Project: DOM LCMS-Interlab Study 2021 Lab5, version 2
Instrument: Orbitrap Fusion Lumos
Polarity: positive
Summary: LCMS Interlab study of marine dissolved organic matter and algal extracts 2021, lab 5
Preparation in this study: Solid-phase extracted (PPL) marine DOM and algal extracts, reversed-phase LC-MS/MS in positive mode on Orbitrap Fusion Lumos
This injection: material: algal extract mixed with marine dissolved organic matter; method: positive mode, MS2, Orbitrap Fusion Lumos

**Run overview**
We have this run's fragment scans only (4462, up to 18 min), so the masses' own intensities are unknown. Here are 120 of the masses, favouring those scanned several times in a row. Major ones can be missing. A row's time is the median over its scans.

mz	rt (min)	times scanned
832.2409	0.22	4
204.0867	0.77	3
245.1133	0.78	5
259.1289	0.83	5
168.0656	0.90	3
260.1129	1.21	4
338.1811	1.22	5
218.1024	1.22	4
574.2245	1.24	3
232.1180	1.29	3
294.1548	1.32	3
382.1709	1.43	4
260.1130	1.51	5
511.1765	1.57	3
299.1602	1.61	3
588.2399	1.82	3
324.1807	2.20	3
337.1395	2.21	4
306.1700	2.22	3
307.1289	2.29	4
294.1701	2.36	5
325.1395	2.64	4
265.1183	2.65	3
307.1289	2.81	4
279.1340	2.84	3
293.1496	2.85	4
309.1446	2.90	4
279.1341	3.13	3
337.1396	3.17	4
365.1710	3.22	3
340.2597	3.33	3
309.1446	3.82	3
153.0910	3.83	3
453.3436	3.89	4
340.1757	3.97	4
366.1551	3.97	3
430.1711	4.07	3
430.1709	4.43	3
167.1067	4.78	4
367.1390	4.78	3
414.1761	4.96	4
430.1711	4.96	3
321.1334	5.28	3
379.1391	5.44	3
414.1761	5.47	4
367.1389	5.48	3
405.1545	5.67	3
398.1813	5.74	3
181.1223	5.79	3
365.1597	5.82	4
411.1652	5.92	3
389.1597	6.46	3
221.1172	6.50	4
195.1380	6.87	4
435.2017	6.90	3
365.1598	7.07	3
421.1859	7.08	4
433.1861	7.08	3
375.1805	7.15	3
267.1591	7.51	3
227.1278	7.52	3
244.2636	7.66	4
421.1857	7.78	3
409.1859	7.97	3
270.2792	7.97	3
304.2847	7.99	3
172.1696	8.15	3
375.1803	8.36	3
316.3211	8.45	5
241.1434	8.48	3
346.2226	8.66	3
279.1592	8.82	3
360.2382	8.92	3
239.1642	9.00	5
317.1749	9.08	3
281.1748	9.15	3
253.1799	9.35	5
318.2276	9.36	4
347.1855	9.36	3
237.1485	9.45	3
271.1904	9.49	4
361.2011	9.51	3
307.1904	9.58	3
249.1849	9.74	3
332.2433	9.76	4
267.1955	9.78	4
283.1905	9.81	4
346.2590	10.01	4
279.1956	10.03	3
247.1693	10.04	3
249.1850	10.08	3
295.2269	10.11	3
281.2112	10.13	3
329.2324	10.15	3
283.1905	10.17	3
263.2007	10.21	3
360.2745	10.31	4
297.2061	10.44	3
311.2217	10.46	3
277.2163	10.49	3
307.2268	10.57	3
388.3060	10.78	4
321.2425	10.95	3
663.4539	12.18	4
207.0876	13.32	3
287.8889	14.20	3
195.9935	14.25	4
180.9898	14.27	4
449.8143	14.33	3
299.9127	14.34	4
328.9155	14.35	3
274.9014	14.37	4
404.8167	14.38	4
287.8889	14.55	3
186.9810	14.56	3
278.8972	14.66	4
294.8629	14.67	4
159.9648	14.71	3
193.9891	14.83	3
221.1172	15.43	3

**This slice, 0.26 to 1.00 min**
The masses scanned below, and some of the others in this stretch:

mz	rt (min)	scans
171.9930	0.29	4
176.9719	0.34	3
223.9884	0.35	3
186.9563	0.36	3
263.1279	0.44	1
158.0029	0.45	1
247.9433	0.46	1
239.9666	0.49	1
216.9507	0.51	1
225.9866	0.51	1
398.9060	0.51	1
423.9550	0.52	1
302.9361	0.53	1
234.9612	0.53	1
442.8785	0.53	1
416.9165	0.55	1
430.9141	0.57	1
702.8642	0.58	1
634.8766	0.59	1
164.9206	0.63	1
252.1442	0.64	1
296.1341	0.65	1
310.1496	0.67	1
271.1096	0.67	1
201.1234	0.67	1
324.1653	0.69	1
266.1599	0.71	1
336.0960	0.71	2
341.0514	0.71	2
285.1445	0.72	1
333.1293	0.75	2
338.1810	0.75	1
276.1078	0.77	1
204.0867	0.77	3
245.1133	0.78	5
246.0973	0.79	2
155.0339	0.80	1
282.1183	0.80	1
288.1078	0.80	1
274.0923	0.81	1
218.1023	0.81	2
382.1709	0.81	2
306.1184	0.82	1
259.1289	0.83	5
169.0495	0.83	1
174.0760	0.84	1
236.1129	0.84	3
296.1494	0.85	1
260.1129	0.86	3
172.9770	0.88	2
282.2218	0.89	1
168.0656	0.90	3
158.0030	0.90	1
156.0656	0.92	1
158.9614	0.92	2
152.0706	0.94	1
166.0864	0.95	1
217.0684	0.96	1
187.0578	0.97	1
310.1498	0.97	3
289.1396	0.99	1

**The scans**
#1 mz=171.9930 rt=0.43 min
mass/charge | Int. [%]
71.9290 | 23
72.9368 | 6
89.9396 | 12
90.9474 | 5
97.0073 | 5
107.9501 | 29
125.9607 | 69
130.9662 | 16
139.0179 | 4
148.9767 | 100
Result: Likely inorganic or metal-containing ion.

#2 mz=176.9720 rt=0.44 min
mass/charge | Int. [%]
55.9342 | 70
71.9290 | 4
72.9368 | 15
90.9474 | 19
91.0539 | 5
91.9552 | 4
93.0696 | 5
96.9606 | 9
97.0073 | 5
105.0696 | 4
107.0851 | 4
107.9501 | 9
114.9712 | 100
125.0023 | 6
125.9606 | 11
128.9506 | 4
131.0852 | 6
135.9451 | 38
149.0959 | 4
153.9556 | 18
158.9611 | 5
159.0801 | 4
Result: Likely inorganic or metal-containing ion.

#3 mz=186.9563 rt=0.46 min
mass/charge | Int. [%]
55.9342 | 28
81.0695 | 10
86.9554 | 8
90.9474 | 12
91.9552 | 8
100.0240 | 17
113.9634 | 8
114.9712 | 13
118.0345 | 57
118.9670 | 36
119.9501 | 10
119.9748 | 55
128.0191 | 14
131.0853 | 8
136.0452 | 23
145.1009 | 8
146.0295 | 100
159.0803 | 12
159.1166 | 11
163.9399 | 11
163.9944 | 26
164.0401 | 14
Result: Likely inorganic or metal-containing ion. This scan alone may not settle the call.

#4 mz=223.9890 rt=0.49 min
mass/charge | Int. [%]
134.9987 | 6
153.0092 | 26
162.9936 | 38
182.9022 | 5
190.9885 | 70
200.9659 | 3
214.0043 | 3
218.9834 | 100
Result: Likely metal adduct ion.

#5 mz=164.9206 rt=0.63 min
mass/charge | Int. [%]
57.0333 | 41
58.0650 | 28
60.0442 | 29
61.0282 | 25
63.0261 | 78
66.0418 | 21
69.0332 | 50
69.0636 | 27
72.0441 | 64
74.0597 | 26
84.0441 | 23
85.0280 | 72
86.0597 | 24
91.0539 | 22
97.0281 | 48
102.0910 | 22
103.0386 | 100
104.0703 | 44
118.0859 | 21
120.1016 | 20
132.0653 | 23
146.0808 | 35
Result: No confident match or formula.

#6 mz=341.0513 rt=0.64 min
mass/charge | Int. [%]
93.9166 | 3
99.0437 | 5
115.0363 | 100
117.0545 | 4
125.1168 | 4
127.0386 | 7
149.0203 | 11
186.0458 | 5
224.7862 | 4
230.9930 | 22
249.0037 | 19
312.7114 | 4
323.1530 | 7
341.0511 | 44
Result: [M+Na]+ of C9H18O10S; a weak lead is O=S(=O)(O)CC1OC(OCC(O)CO)C(O)C(O)C1O or something close to it. Likely class: Glycerolipids.

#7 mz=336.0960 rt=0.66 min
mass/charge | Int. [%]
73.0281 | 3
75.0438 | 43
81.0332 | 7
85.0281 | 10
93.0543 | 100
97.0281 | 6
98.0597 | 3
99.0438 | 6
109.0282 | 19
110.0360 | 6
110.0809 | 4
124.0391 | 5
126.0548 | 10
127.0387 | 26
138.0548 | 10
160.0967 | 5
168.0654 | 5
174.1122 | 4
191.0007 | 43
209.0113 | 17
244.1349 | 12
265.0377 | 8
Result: Elutes with scan 6, and together they fit one molecule, C9H18O10S, as [M+Na]+ there and [M+NH4]+ here. [M+NH4]+ of C9H18O10S; a weak lead is O=S(=O)(O)CC1OC(OCC(O)CO)C(O)C(O)C1O or something close to it. Likely class: Glycerolipids.

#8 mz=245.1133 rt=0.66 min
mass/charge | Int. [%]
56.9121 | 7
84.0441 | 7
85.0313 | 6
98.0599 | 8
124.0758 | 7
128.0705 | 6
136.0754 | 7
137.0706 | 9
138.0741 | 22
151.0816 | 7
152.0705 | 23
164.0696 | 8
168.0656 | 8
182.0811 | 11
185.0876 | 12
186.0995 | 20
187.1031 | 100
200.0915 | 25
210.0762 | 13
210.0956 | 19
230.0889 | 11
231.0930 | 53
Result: Neutral losses: H2O + NH3 to 210.0762, CH3NO to 200.0915. Ion formula probably C10H17N2O5+. Much of the strong signal is not assigned to this ion.

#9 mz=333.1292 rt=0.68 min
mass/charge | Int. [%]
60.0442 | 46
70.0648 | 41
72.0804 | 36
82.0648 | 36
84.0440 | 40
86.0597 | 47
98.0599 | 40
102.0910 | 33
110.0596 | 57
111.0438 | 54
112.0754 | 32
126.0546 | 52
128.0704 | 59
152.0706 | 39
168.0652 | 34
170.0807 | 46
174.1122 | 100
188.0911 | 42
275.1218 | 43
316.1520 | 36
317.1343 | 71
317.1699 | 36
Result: Ion formula probably C13H21N2O8+.

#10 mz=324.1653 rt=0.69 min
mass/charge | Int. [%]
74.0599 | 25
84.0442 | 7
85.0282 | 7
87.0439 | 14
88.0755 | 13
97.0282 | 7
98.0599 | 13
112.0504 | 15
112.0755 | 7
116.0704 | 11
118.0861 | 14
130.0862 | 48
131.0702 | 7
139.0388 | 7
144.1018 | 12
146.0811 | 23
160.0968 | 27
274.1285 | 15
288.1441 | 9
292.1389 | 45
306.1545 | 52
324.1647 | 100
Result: Neutral losses: H2O to 306.1545, CH4O to 292.1389, 2 H2O to 288.1441, C6H12O6 to 144.1018. Likely formula C13H25NO8 ([M+H]+, ion C13H26NO8+). Likely class: Organooxygen compounds. This scan alone may not settle the call.

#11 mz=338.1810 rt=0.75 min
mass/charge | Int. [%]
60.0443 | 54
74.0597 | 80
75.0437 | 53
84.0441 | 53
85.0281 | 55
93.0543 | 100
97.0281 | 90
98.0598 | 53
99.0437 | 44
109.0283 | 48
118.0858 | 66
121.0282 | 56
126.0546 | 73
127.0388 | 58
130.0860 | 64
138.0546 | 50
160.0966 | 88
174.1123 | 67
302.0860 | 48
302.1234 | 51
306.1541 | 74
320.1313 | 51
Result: Neutral losses: CH4O to 306.1541. Ion formula probably C14H28NO8+.

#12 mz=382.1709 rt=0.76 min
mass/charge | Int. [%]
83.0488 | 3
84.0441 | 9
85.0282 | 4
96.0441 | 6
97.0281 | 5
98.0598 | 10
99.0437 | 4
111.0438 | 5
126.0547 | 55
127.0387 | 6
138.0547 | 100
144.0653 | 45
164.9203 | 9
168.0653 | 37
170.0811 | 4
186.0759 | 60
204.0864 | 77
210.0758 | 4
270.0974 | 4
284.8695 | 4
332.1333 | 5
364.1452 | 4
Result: Likely formula C15H27NO10 ([M+H]+, ion C15H28NO10+). Likely class: Organooxygen compounds.

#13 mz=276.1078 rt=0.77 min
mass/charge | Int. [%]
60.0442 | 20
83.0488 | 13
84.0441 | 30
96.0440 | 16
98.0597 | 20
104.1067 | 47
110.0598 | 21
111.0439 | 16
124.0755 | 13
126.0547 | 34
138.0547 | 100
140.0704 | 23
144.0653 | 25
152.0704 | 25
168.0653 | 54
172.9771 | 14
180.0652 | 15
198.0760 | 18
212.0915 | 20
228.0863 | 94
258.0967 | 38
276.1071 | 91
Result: Composition C11H18NO7+; not identified further.

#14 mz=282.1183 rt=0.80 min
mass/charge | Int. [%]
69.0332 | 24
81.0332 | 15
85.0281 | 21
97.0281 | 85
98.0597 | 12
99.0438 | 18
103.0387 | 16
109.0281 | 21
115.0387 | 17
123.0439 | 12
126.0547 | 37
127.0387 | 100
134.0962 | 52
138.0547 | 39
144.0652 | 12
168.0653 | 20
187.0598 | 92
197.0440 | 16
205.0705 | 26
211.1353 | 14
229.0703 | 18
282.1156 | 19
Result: Composition C10H20NO8+; not identified further.

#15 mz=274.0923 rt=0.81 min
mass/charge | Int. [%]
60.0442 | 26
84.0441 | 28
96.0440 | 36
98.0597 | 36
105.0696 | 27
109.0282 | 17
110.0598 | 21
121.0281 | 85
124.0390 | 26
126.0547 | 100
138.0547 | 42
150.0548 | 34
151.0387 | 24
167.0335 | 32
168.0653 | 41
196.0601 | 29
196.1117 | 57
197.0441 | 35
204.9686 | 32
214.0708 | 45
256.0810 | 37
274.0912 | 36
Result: Composition C11H16NO7+; not identified further.

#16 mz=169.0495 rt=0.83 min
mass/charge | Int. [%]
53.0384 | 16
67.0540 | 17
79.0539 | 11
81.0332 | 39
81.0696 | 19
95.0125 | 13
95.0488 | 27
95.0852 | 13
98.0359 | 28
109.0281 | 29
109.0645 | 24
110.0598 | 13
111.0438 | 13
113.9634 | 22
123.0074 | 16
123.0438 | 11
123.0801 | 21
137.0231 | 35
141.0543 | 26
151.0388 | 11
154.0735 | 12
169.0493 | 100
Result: Composition C8H9O4+; not identified further.

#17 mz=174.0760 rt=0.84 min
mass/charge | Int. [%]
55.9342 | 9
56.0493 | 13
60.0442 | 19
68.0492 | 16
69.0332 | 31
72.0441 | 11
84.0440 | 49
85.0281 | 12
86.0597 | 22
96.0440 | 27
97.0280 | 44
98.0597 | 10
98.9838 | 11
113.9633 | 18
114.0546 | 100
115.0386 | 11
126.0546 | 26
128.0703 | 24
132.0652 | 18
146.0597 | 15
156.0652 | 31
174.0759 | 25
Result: Composition C7H12NO4+; not identified further.

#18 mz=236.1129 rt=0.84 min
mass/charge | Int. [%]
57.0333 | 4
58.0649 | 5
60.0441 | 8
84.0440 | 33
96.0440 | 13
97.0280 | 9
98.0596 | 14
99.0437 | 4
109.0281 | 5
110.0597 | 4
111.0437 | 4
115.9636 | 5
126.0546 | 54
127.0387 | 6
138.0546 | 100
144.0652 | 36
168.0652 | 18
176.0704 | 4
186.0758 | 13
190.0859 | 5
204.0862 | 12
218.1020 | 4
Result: Neutral losses: CH4O to 204.0862. Likely Methyl 2-acetamido-2-deoxy-glucopyranoside, COC1OC(CO)C(O)C(O)C1NC(C)=O or a close isomer (C9H17NO6, [M+H]+). Likely class: Organooxygen compounds.

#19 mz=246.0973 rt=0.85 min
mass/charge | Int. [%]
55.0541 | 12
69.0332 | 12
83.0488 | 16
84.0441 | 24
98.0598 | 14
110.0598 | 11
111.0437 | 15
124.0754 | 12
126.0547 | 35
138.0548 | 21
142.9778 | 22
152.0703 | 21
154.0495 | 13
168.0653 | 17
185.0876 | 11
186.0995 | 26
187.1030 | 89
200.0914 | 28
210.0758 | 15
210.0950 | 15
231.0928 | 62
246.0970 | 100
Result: Neutral losses: 2 H2O to 210.0758, CH2O2 to 200.0914, C6H10O5 to 84.0441. Composition C10H16NO6+; not identified further.

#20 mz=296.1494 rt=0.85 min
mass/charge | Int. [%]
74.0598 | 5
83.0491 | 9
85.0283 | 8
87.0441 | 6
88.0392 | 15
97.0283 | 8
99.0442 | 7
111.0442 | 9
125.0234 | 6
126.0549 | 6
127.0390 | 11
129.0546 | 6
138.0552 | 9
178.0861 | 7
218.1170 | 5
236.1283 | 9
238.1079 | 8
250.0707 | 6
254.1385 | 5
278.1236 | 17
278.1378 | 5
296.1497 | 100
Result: Neutral losses: H2O to 278.1378, C2H2O to 254.1385, C2H4O2 to 236.1283. Ion formula probably C15H22NO5+.

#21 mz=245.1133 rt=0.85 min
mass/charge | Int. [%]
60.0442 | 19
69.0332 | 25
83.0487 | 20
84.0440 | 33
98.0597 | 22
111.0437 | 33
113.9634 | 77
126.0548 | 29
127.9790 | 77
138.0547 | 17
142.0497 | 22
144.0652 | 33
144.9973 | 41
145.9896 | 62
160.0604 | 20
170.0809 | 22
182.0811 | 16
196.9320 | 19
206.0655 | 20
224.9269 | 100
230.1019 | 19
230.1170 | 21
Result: Neutral losses: C2H5NO2 to 170.0809. Composition C10H17N2O5+; not identified further. This scan alone may not settle the call. Much of the strong signal is not assigned to this ion.

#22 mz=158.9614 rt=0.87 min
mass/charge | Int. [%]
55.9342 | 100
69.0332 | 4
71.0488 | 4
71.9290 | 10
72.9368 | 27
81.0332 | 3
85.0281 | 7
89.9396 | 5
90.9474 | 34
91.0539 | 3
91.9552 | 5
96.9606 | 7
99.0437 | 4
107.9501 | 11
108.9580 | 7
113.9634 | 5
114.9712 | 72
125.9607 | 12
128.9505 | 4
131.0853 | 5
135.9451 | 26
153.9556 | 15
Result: Likely salt cluster ion.

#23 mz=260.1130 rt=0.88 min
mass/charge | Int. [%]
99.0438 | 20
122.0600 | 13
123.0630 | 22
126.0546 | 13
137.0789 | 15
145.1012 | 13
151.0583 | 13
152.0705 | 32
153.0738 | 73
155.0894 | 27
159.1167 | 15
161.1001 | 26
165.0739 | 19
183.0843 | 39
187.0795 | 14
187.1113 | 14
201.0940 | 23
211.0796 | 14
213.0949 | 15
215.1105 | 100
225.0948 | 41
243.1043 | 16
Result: Composition C11H18NO6+; not identified further. This scan alone may not settle the call. Much of the strong signal is not assigned to this ion.

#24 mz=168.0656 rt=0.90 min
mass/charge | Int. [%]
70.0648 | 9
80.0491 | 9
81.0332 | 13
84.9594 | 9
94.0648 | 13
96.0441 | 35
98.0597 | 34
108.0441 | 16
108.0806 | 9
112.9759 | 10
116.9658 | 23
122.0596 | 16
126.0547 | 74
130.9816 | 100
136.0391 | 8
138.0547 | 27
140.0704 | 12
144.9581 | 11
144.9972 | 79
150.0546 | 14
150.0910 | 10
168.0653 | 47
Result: Neutral losses: CH2O to 138.0547, C2H2O to 126.0547, CH2O2 to 122.0596, C2H4O2 to 108.0441. Composition C8H10NO3+; not identified further. May be an in-source fragment.

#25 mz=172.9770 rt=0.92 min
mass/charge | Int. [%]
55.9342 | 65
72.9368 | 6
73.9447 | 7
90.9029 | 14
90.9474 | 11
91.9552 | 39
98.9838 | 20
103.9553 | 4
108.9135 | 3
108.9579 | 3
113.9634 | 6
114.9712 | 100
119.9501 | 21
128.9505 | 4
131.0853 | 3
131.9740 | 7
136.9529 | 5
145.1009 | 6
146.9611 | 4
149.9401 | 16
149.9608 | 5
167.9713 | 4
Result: Likely inorganic or metal-containing ion.

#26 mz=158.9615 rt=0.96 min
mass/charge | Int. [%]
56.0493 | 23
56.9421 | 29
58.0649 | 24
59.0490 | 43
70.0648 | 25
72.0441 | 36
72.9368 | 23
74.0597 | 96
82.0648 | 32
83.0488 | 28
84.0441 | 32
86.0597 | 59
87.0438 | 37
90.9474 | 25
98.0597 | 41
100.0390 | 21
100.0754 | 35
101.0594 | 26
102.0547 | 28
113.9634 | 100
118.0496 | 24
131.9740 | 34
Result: Likely salt cluster ion. This scan alone may not settle the call.

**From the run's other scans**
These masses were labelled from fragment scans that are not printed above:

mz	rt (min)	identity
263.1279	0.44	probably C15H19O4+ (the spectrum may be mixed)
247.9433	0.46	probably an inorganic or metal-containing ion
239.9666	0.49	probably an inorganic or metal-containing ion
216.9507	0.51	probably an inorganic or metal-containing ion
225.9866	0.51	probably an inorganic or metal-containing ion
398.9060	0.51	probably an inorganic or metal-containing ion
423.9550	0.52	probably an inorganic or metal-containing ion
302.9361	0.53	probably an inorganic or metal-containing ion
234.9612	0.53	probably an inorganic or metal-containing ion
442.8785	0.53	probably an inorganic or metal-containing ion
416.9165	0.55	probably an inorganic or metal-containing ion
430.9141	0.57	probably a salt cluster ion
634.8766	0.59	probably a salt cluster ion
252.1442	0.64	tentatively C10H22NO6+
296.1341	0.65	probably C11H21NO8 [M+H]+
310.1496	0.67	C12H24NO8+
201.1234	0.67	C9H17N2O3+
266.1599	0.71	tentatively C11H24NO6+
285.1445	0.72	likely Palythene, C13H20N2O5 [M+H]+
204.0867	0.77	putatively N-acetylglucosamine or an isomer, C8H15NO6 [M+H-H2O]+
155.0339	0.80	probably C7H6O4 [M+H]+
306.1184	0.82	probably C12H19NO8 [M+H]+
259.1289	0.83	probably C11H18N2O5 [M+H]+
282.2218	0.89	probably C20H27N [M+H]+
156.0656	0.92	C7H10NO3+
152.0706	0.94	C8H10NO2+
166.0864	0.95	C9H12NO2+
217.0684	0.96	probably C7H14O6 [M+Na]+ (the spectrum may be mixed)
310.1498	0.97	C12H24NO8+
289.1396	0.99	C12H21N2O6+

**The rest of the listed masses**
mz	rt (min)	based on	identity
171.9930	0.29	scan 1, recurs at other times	probably an inorganic or metal-containing ion (perhaps background, or a peak's tail)
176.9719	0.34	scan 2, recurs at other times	probably an inorganic or metal-containing ion (perhaps background, or a peak's tail)
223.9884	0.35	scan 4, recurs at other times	probably a metal adduct ion (perhaps background, or a peak's tail)
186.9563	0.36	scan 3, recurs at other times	probably an inorganic or metal-containing ion (perhaps background, or a peak's tail)
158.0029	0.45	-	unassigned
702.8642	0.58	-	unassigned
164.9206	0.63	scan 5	unassigned
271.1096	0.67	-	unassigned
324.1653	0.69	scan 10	probably C13H25NO8 [M+H]+
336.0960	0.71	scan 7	tentatively O=S(=O)(O)CC1OC(OCC(O)CO)C(O)C(O)C1O or an isomer, C9H18O10S [M+NH4]+
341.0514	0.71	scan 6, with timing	probably [M+Na]+ of the molecule that gives 336.0960 (tentatively O=S(=O)(O)CC1OC(OCC(O)CO)C(O)C(O)C1O or an isomer)
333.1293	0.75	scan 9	tentatively C13H21N2O8+
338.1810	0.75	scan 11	tentatively C14H28NO8+
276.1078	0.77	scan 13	C11H18NO7+
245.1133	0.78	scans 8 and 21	tentatively C10H17N2O5+ (the spectrum may be mixed)
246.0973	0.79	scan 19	C10H16NO6+
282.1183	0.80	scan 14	C10H20NO8+
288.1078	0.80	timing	probably [M+H-H2O]+ of the molecule that gives 306.1184 (C12H19NO8)
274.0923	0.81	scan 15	C11H16NO7+
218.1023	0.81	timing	probably [M+H-H2O]+ of the molecule that gives 236.1129 (likely Methyl 2-acetamido-2-deoxy-glucopyranoside or an isomer)
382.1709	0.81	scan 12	probably C15H27NO10 [M+H]+
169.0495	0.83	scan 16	C8H9O4+
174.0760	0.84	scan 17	C7H12NO4+
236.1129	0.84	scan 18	likely Methyl 2-acetamido-2-deoxy-glucopyranoside or an isomer, C9H17NO6 [M+H]+
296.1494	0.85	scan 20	tentatively C15H22NO5+
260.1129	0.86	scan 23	probably C11H18NO6+ (the spectrum may be mixed)
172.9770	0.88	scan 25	probably an inorganic or metal-containing ion
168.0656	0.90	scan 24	C8H10NO3+
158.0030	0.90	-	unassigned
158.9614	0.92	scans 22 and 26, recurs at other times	probably a salt cluster ion (perhaps background, or a peak's tail)
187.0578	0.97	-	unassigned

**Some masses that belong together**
- At 0.71 min, 2 masses probably come from one molecule, tentatively O=S(=O)(O)CC1OC(OCC(O)CO)C(O)C(O)C1O or an isomer (C9H18O10S): 336.0960 [M+NH4]+ and 341.0514 [M+Na]+.
- At 0.82 min, 2 masses probably come from one molecule, C12H19NO8: 306.1184 [M+H]+ and 288.1078 [M+H-H2O]+.
- At 0.84 min, 2 masses probably come from one molecule, likely Methyl 2-acetamido-2-deoxy-glucopyranoside or an isomer (C9H17NO6): 236.1129 [M+H]+ and 218.1023 [M+H-H2O]+.